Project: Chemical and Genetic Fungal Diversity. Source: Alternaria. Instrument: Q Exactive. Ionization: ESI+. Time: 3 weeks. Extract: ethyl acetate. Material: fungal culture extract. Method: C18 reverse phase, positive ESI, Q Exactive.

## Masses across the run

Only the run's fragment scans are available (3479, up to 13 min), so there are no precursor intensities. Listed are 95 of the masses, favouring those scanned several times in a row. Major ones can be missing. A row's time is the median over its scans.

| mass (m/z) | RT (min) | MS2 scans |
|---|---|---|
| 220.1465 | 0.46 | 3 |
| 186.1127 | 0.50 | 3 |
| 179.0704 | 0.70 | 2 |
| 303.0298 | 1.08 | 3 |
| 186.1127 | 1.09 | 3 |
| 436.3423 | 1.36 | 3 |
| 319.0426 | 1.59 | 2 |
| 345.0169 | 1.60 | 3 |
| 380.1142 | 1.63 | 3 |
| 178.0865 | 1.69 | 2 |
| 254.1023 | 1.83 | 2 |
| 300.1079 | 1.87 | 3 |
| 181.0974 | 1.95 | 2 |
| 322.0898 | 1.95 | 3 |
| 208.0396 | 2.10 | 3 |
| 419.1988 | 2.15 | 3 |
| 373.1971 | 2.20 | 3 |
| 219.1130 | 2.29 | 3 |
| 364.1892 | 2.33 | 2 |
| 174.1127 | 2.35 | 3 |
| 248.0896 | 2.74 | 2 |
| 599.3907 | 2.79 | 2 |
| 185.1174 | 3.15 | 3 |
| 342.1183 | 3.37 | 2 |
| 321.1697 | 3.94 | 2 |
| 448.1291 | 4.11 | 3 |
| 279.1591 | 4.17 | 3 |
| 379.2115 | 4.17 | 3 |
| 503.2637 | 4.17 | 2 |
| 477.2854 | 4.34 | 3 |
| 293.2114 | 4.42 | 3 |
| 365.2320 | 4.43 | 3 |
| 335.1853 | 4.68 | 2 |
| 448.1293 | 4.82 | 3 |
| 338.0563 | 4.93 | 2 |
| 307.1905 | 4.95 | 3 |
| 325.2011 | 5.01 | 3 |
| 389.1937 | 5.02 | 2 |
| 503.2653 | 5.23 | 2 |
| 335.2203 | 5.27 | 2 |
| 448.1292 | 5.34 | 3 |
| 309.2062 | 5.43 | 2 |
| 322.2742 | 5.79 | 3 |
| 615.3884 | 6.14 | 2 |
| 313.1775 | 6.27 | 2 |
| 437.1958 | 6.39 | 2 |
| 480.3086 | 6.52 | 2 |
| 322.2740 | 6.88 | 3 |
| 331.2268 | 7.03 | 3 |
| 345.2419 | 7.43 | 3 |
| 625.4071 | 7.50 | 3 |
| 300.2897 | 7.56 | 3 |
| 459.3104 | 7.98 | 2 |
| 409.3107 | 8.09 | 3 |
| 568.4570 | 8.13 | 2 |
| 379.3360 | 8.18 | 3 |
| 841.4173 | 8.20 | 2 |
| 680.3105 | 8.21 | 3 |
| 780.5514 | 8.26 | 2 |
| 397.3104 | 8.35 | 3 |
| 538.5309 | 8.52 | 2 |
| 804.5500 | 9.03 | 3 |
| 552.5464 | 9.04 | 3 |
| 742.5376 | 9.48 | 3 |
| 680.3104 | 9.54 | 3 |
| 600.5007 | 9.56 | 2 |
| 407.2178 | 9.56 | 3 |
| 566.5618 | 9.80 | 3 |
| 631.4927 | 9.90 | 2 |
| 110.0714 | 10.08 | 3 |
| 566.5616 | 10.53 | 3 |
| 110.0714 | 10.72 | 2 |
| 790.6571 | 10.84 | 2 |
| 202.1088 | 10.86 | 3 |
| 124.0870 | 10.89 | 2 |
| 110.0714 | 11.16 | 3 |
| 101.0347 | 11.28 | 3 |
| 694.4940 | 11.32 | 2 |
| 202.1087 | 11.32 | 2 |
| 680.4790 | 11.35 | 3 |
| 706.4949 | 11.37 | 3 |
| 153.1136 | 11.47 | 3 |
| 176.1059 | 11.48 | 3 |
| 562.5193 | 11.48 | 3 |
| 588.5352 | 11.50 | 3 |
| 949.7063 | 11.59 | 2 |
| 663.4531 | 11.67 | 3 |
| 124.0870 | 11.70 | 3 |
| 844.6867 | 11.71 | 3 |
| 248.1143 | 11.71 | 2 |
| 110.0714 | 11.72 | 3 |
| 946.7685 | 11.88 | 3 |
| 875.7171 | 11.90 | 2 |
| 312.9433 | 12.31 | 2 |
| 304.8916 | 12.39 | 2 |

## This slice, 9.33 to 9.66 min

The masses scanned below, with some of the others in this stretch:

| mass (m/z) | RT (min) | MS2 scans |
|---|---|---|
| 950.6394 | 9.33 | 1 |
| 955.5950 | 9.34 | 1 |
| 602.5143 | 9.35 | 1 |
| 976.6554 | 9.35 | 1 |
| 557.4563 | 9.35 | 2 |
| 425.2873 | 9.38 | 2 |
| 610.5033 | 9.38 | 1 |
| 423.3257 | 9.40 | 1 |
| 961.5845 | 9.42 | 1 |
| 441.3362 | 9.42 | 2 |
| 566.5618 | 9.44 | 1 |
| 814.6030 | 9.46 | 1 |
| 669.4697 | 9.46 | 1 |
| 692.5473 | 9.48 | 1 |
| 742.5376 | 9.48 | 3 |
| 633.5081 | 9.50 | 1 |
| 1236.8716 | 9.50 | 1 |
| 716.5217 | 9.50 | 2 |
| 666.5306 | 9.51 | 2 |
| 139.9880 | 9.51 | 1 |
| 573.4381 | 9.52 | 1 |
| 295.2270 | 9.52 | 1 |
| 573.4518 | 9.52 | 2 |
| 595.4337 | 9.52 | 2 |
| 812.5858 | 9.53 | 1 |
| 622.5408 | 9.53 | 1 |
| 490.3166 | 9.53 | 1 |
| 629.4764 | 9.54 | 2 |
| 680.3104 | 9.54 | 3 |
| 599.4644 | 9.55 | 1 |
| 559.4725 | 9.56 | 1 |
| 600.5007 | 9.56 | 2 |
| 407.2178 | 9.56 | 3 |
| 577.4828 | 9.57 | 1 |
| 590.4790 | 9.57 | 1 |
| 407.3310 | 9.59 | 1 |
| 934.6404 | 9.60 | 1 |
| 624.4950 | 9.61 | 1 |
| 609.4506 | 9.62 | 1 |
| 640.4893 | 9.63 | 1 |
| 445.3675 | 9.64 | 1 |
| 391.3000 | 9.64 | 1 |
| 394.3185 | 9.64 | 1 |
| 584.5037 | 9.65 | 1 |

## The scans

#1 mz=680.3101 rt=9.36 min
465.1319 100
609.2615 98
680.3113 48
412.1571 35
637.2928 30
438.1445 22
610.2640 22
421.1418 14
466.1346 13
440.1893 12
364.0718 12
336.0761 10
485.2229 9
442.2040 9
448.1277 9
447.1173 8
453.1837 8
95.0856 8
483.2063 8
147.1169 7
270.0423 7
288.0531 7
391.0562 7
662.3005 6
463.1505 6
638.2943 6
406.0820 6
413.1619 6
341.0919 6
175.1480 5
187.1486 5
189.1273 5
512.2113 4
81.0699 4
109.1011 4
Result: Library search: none. No confident formula. Small ions: 147.1169 C11H15+, 95.0856 C7H11+.

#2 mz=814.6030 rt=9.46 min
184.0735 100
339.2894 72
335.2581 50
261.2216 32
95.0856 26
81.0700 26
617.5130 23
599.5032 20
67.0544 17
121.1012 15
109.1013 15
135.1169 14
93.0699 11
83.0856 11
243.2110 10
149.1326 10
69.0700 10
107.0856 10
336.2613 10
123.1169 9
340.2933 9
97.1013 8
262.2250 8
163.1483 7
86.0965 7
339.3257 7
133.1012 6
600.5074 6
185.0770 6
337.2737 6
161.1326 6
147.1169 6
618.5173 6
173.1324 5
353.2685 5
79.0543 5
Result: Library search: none. No confident formula. Small ions: 173.1324 C13H17+, 163.1483 C12H19+, 161.1326 C12H17+, 149.1326 C11H17+, 147.1169 C11H15+, 135.1169 C10H15+, 133.1012 C10H13+, 123.1169 C9H15+, 109.1013 C8H13+, 107.0856 C8H11+, 97.1013 C7H13+, 95.0856 C7H11+, 93.0699 C7H9+, 86.0965 C5H12N+, 83.0856 C6H11+, 81.0700 C6H9+, 69.0700 C5H9+, 67.0544 C5H7+.

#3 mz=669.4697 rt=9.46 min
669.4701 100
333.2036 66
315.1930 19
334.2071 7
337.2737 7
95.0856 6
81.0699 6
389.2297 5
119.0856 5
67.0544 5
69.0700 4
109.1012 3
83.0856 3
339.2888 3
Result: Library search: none. No confident formula. Small ions: 119.0856 C9H11+, 109.1012 C8H13+, 95.0856 C7H11+, 81.0699 C6H9+, 69.0700 C5H9+, 67.0544 C5H7+.

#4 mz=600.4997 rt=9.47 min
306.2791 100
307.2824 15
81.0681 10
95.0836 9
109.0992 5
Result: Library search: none. Ranked ion formulas (unconfirmed): C38H66NO4+, score 0.10.

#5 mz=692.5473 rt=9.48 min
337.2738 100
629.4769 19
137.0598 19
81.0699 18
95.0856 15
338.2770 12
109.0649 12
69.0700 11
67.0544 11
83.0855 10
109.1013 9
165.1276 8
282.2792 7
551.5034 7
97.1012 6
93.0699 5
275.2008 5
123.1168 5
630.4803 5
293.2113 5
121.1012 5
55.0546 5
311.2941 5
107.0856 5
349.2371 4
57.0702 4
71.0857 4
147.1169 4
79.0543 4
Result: Tentative composition C41H74NO7+. Estimated probability 0.59.
Fragment ions: 55.0546 C4H7+ | 57.0702 C4H9+ | 67.0544 C5H7+ | 69.0700 C5H9+ | 71.0857 C5H11+ | 79.0543 C6H7+ | 81.0699 C6H9+ | 83.0855 C6H11+ | 93.0699 C7H9+ | 95.0856 C7H11+ | 97.1012 C7H13+ | 107.0856 C8H11+ | 109.0649 C7H9O+ | 109.1013 C8H13+ | 123.1168 C9H15+ | 137.0598 C8H9O2+ | 147.1169 C11H15+ | 165.1276 C11H17O+ | 275.2008 C18H27O2+ | 282.2792 C18H36NO+ | 293.2113 C18H29O3+ | 311.2941 C20H39O2+ | 337.2738 C21H37O3+ | 349.2371 C21H33O4+ | 551.5034 C35H67O4+ | 629.4769 C39H65O6+

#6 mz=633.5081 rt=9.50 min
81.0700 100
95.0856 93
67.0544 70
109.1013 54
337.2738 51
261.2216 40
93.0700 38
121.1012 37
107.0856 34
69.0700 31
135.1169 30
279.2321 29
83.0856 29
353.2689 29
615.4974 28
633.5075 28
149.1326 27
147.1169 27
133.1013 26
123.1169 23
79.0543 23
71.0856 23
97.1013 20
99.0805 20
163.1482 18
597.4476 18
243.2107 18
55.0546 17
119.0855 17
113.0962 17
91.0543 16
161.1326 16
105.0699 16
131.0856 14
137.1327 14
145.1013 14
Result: Tentative composition C39H69O6+.
Fragment ions: 55.0546 C4H7+ | 67.0544 C5H7+ | 69.0700 C5H9+ | 71.0856 C5H11+ | 79.0543 C6H7+ | 81.0700 C6H9+ | 83.0856 C6H11+ | 91.0543 C7H7+ | 93.0700 C7H9+ | 95.0856 C7H11+ | 97.1013 C7H13+ | 99.0805 C6H11O+ | 105.0699 C8H9+ | 107.0856 C8H11+ | 109.1013 C8H13+ | 113.0962 C7H13O+ | 119.0855 C9H11+ | 123.1169 C9H15+ | 131.0856 C10H11+ | 133.1013 C10H13+ | 135.1169 C10H15+ | 137.1327 C10H17+ | 145.1013 C11H13+ | 147.1169 C11H15+ | 149.1326 C11H17+ | 161.1326 C12H17+ | 163.1482 C12H19+ | 243.2107 C18H27+ | 261.2216 C18H29O+ | 279.2321 C18H31O2+ | 337.2738 C21H37O3+ | 353.2689 C21H37O4+ | 615.4974 C39H67O5+ (H2O lost) | 633.5075 C39H69O6+ (precursor)

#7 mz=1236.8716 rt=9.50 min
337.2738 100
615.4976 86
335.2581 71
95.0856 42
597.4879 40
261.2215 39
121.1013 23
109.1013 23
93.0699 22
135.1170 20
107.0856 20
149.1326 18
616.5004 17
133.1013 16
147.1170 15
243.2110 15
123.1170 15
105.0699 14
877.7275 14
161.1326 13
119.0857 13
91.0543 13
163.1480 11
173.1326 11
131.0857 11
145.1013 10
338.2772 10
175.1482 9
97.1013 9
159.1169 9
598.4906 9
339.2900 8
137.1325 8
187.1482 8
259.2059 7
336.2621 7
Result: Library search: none. No confident formula. Small ions: 173.1326 C13H17+, 163.1480 C12H19+, 161.1326 C12H17+, 159.1169 C12H15+, 149.1326 C11H17+, 147.1170 C11H15+, 145.1013 C11H13+, 137.1325 C10H17+, 135.1170 C10H15+, 133.1013 C10H13+, 131.0857 C10H11+, 123.1170 C9H15+, 119.0857 C9H11+, 109.1013 C8H13+, 107.0856 C8H11+, 105.0699 C8H9+, 97.1013 C7H13+, 95.0856 C7H11+, 93.0699 C7H9+, 91.0543 C7H7+.

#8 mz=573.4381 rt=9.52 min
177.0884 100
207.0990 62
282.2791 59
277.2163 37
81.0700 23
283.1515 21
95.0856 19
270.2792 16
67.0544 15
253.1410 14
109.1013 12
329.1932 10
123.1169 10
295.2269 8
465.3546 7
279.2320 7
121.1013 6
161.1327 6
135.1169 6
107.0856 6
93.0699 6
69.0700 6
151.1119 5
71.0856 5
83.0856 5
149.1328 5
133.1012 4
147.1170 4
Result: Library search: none. No confident formula. Small ions: 161.1327 C12H17+, 151.1119 C10H15O+, 135.1169 C10H15+, 123.1169 C9H15+, 109.1013 C8H13+, 107.0856 C8H11+, 95.0856 C7H11+, 93.0699 C7H9+, 81.0700 C6H9+, 69.0700 C5H9+, 67.0544 C5H7+.

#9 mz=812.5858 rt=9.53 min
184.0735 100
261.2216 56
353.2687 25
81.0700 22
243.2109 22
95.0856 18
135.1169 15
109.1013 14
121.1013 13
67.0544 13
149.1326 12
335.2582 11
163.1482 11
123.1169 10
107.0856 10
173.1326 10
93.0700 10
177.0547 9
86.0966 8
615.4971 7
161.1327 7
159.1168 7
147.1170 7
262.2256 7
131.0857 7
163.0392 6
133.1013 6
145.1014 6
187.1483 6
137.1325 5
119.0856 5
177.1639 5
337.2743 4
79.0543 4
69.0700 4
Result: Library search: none. No confident formula. Small ions: 173.1326 C13H17+, 163.1482 C12H19+, 161.1327 C12H17+, 159.1168 C12H15+, 149.1326 C11H17+, 147.1170 C11H15+, 145.1014 C11H13+, 137.1325 C10H17+, 135.1169 C10H15+, 133.1013 C10H13+, 131.0857 C10H11+, 123.1169 C9H15+, 109.1013 C8H13+, 107.0856 C8H11+, 95.0856 C7H11+, 93.0700 C7H9+, 86.0966 C5H12N+, 81.0700 C6H9+, 67.0544 C5H7+.

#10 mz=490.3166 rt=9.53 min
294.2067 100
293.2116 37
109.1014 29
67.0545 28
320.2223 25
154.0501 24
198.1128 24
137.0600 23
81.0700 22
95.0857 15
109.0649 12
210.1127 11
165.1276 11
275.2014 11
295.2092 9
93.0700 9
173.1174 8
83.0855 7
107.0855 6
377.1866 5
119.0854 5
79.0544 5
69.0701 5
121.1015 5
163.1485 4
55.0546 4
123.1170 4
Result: Tentative composition C29H46O4P+. What was isolated is the M+1 isotope of that ion.

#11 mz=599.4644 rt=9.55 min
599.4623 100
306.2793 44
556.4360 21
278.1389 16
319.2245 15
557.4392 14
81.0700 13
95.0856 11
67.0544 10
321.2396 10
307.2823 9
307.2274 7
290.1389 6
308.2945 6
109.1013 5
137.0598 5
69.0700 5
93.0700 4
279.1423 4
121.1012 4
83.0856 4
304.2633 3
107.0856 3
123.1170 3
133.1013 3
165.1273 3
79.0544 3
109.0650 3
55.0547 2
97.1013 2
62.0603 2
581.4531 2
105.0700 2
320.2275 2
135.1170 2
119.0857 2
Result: Tentative composition C36H64NaO5+. A better scan would help confirm this.

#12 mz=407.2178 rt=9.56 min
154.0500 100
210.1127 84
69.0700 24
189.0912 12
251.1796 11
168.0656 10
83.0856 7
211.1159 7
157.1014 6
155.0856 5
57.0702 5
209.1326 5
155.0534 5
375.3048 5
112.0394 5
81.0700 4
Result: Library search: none. Ranked ion formulas (unconfirmed): C21H31N2O6+, score 0.61. If C21H31N2O6+: assigned product ions: 251.1796 C19H23+, 210.1127 C11H16NO3+, 209.1326 C16H17+, 189.0912 C12H13O2+, 168.0656 C8H10NO3+, 157.1014 C12H13+, 155.0856 C12H11+, 154.0500 C7H8NO3+, 112.0394 C5H6NO2+, 83.0856 C6H11+, 81.0700 C6H9+, 69.0700 C5H9+, 57.0702 C4H9+.

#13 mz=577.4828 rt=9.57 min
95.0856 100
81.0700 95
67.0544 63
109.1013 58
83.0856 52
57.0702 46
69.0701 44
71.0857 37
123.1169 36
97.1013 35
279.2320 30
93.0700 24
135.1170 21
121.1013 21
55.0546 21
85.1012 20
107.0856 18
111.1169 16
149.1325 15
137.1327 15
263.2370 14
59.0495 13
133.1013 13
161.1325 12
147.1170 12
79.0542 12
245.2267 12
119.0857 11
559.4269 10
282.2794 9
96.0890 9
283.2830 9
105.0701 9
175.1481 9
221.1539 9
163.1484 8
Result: Tentative composition C36H65O5+. Estimated probability 0.90. Class: Glycerolipids. A better scan would help confirm this.
Fragment ions: 55.0546 C4H7+ | 57.0702 C4H9+ | 59.0495 C3H7O+ | 67.0544 C5H7+ | 69.0701 C5H9+ | 71.0857 C5H11+ | 79.0542 C6H7+ | 81.0700 C6H9+ | 83.0856 C6H11+ | 85.1012 C6H13+ | 93.0700 C7H9+ | 95.0856 C7H11+ | 97.1013 C7H13+ | 105.0701 C8H9+ | 107.0856 C8H11+ | 109.1013 C8H13+ | 111.1169 C8H15+ | 119.0857 C9H11+ | 123.1169 C9H15+ | 133.1013 C10H13+ | 135.1170 C10H15+ | 137.1327 C10H17+ | 147.1170 C11H15+ | 149.1325 C11H17+ | 161.1325 C12H17+ | 163.1484 C12H19+ | 175.1481 C13H19+ | 221.1539 C14H21O2+ | 245.2267 C18H29+ | 263.2370 C18H31O+ | 279.2320 C18H31O2+

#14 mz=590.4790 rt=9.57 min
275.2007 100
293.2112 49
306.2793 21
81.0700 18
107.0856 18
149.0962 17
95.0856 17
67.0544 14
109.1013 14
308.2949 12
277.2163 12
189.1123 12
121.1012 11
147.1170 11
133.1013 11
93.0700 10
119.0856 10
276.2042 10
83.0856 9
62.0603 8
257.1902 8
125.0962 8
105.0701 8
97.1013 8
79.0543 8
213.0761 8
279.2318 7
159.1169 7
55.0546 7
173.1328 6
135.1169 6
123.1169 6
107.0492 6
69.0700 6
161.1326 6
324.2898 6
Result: Tentative composition C36H64NO5+. A better scan would help confirm this. Estimated probability 0.84.
Fragment ions: 55.0546 C4H7+ | 67.0544 C5H7+ | 69.0700 C5H9+ | 79.0543 C6H7+ | 81.0700 C6H9+ | 83.0856 C6H11+ | 93.0700 C7H9+ | 95.0856 C7H11+ | 97.1013 C7H13+ | 105.0701 C8H9+ | 107.0492 C7H7O+ | 107.0856 C8H11+ | 109.1013 C8H13+ | 119.0856 C9H11+ | 123.1169 C9H15+ | 125.0962 C8H13O+ | 133.1013 C10H13+ | 135.1169 C10H15+ | 147.1170 C11H15+ | 149.0962 C10H13O+ | 159.1169 C12H15+ | 161.1326 C12H17+ | 173.1328 C13H17+ | 189.1123 C9H17O4+ | 213.0761 C10H13O5+ | 257.1902 C18H25O+ | 275.2007 C18H27O2+ | 277.2163 C18H29O2+ | 279.2318 C18H31O2+ | 293.2112 C18H29O3+ | 306.2793 C20H36NO+ | 308.2949 C20H38NO+ | 324.2898 C20H38NO2+

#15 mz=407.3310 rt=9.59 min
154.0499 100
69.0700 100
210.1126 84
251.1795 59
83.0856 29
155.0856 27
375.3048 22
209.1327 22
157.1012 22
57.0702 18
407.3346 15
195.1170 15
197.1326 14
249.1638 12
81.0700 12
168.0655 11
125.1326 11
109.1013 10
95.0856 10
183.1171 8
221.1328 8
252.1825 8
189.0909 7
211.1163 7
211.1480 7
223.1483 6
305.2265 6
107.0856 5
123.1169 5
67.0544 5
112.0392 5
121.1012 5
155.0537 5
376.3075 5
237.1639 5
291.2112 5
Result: Tentative composition C29H43O+. Estimated probability 0.59.
Fragment ions: 57.0702 C4H9+ | 67.0544 C5H7+ | 69.0700 C5H9+ | 81.0700 C6H9+ | 83.0856 C6H11+ | 95.0856 C7H11+ | 107.0856 C8H11+ | 109.1013 C8H13+ | 123.1169 C9H15+ | 125.1326 C9H17+ | 155.0856 C12H11+ | 157.1012 C12H13+ | 183.1171 C14H15+ | 195.1170 C15H15+ | 197.1326 C15H17+ | 209.1327 C16H17+ | 211.1480 C16H19+ | 221.1328 C17H17+ | 223.1483 C17H19+ | 237.1639 C18H21+ | 249.1638 C19H21+ | 251.1795 C19H23+ | 291.2112 C22H27+ | 305.2265 C23H29+ | 375.3048 C28H39+ (CH4O lost) | 407.3346 C29H43O+ (precursor)
Ranked candidates for C29H46O3 [M+H-2H2O]+: COC1C=C2C(=CCC3(C)C2CCC3C(C)C=CC(C)C(C)C)C2(C)CCC(O)CC12O: 0.17 | something else: 0.83

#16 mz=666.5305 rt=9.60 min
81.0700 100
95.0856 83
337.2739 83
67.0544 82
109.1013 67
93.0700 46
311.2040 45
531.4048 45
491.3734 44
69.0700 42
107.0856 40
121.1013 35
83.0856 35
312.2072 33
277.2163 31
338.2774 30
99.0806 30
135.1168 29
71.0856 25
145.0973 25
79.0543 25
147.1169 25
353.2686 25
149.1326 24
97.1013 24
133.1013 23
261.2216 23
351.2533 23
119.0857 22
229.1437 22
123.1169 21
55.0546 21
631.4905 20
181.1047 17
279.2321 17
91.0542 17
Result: C39H72NO7+; most likely C39H68O7 as [M+NH4]+. No structure assigned. A better scan would help confirm this. Estimated probability 0.70.
Fragment ions: 55.0546 C4H7+ | 67.0544 C5H7+ | 69.0700 C5H9+ | 71.0856 C5H11+ | 79.0543 C6H7+ | 81.0700 C6H9+ | 83.0856 C6H11+ | 91.0542 C7H7+ | 93.0700 C7H9+ | 95.0856 C7H11+ | 97.1013 C7H13+ | 99.0806 C6H11O+ | 107.0856 C8H11+ | 109.1013 C8H13+ | 119.0857 C9H11+ | 123.1169 C9H15+ | 133.1013 C10H13+ | 135.1168 C10H15+ | 147.1169 C11H15+ | 149.1326 C11H17+ | 229.1437 C12H21O4+ | 261.2216 C18H29O+ | 277.2163 C18H29O2+ | 279.2321 C18H31O2+ | 337.2739 C21H37O3+ | 351.2533 C21H35O4+ | 353.2686 C21H37O4+ | 491.3734 C30H51O5+
Ranked candidates for C39H68O7 [M+NH4]+: Uvaricin, CCCCCCCCCCC(OC(C)=O)C1CCC(C2CCC(C(O)CCCCCCCCCCCCC3=CC(C)OC3=O)O2)O1: 0.30 | something else: 0.70

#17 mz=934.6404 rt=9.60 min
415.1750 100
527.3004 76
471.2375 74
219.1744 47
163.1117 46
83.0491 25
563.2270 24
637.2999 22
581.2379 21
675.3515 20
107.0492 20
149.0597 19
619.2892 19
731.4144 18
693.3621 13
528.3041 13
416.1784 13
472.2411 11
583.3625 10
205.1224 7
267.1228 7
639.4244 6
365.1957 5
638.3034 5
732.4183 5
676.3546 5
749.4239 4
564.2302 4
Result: Likely CC(C)(C)c1cc(CCC(=O)OCC(CO)(COC(=O)CCc2cc(C(C)(C)C)c(O)c(C(C)(C)C)c2)COC(=O)CCc2cc(C(C)(C)C)c(O)c(C(C)(C)C)c2)cc(C(C)(C)C)c1O (C56H84O10, [M+NH4]+). Estimated probability 0.75.
Fragment ions: 83.0491 C5H7O+ | 107.0492 C7H7O+ hydroxybenzyl | 149.0597 C9H9O2+ | 163.1117 C11H15O+ | 205.1224 C13H17O2+ | 219.1744 C15H23O+ (*Cc1cc(C(C)(C)C)c(O)c(C(C)(C)C)c1) | 267.1228 C14H19O5+ | 365.1957 C20H29O6+ | 415.1750 C23H27O7+ | 471.2375 C27H35O7+ | 527.3004 C31H43O7+ | 581.2379 C32H37O10+ | 583.3625 C35H51O7+ | 637.2999 C36H45O10+ | 639.4244 C39H59O7+ | 693.3621 C40H53O10+
Ranked candidates for C56H84O10 [M+NH4]+: CC(C)(C)c1cc(CCC(=O)OCC(CO)(COC(=O)CCc2cc(C(C)(C)C)c(O)c(C(C)(C)C)c2)COC(=O)CCc2cc(C(C)(C)C)c(O)c(C(C)(C)C)c2)cc(C(C)(C)C)c1O: 0.75 | something else: 0.25

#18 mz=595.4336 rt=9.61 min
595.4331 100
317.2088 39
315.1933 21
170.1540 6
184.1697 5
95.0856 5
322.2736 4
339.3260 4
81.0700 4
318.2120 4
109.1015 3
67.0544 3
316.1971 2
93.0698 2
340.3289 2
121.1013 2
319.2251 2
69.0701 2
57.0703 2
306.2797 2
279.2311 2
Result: Tentative composition C36H60NaO5+. Estimated probability 0.64.
Fragment ions: 57.0703 C4H9+ | 67.0544 C5H7+ | 69.0701 C5H9+ | 81.0700 C6H9+ | 93.0698 C7H9+ | 95.0856 C7H11+ | 109.1015 C8H13+ | 279.2311 C18H31O2+ | 315.1933 C18H28NaO3+ | 317.2088 C18H30NaO3+ | 319.2251 C18H32NaO3+ | 339.3260 C22H43O2+ | 595.4331 C36H60NaO5+ (precursor)

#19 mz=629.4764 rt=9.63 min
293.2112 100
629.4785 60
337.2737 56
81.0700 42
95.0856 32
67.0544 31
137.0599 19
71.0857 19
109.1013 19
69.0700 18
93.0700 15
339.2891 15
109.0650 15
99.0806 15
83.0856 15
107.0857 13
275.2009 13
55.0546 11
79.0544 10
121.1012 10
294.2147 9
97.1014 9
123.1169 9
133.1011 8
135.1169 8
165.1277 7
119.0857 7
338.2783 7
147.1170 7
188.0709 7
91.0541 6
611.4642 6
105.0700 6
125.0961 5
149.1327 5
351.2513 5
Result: Tentative composition C39H65O6+. A better scan would help confirm this. Estimated probability 0.84.
Fragment ions: 55.0546 C4H7+ | 67.0544 C5H7+ | 69.0700 C5H9+ | 71.0857 C5H11+ | 79.0544 C6H7+ | 81.0700 C6H9+ | 83.0856 C6H11+ | 91.0541 C7H7+ | 93.0700 C7H9+ | 95.0856 C7H11+ | 97.1014 C7H13+ | 99.0806 C6H11O+ | 105.0700 C8H9+ | 107.0857 C8H11+ | 109.0650 C7H9O+ | 109.1013 C8H13+ | 119.0857 C9H11+ | 123.1169 C9H15+ | 125.0961 C8H13O+ | 133.1011 C10H13+ | 135.1169 C10H15+ | 137.0599 C8H9O2+ | 147.1170 C11H15+ | 149.1327 C11H17+ | 165.1277 C11H17O+ | 275.2009 C18H27O2+ | 293.2112 C18H29O3+ | 337.2737 C21H37O3+ | 339.2891 C21H39O3+ | 629.4785 C39H65O6+ (precursor)

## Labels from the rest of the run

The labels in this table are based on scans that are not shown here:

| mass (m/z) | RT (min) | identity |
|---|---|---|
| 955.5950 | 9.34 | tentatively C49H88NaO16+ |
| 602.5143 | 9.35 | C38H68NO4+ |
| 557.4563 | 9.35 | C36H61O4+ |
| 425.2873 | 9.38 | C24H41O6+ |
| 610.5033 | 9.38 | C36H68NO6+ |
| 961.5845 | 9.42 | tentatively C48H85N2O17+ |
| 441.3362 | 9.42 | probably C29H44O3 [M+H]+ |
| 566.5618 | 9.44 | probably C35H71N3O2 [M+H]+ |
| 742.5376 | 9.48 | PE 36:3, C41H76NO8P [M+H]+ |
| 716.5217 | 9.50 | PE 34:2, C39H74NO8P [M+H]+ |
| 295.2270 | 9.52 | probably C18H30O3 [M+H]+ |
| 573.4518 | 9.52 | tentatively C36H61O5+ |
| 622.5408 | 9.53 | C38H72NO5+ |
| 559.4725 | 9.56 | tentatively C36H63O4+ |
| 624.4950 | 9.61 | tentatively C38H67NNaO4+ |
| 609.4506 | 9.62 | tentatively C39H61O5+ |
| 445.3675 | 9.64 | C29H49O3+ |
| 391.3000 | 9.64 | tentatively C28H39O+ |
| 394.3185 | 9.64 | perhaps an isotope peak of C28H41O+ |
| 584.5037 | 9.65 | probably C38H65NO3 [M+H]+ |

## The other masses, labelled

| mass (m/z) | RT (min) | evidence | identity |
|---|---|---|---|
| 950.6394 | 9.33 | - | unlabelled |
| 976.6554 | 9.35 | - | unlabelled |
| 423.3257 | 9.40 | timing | probably [M+H-H2O]+ of the molecule that gives 441.3362 (C29H44O3) |
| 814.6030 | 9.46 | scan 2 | unlabelled |
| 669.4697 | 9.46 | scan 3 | unlabelled |
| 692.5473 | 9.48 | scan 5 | tentatively C41H74NO7+ |
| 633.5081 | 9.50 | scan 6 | tentatively C39H69O6+ |
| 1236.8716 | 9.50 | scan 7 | unlabelled |
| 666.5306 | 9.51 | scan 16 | probably C39H68O7 [M+NH4]+ |
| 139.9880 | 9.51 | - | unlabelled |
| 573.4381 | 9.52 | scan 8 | unlabelled |
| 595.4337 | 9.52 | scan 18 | tentatively C36H60NaO5+ |
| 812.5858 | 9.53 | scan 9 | unlabelled |
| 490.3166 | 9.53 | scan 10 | perhaps an isotope peak of C29H46O4P+ |
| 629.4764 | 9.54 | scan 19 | tentatively C39H65O6+ |
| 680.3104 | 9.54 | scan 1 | unlabelled |
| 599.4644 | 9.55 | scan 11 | tentatively C36H64NaO5+ |
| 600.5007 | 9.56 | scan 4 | unlabelled |
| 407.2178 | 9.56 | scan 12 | unlabelled |
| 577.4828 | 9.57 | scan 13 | tentatively C36H65O5+ |
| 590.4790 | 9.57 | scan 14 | tentatively C36H64NO5+ |
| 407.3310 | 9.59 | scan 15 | tentatively C29H43O+ |
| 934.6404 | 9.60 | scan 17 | likely CC(C)(C)c1cc(CCC(=O)OCC(CO)(COC(=O)CCc2cc(C(C)(C)C)c(O)c(C(C)(C)C)c2)COC(=O)CCc2cc(C(C)(C)C)c(O)c(C(C)(C)C)c2)cc(C(C)(C)C)c1O, C56H84O10 [M+NH4]+, usually a lab contaminant |
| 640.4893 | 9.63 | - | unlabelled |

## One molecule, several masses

- At 9.42 min, 2 masses probably come from one molecule, C29H44O3: 441.3362 [M+H]+ and 423.3257 [M+H-H2O]+.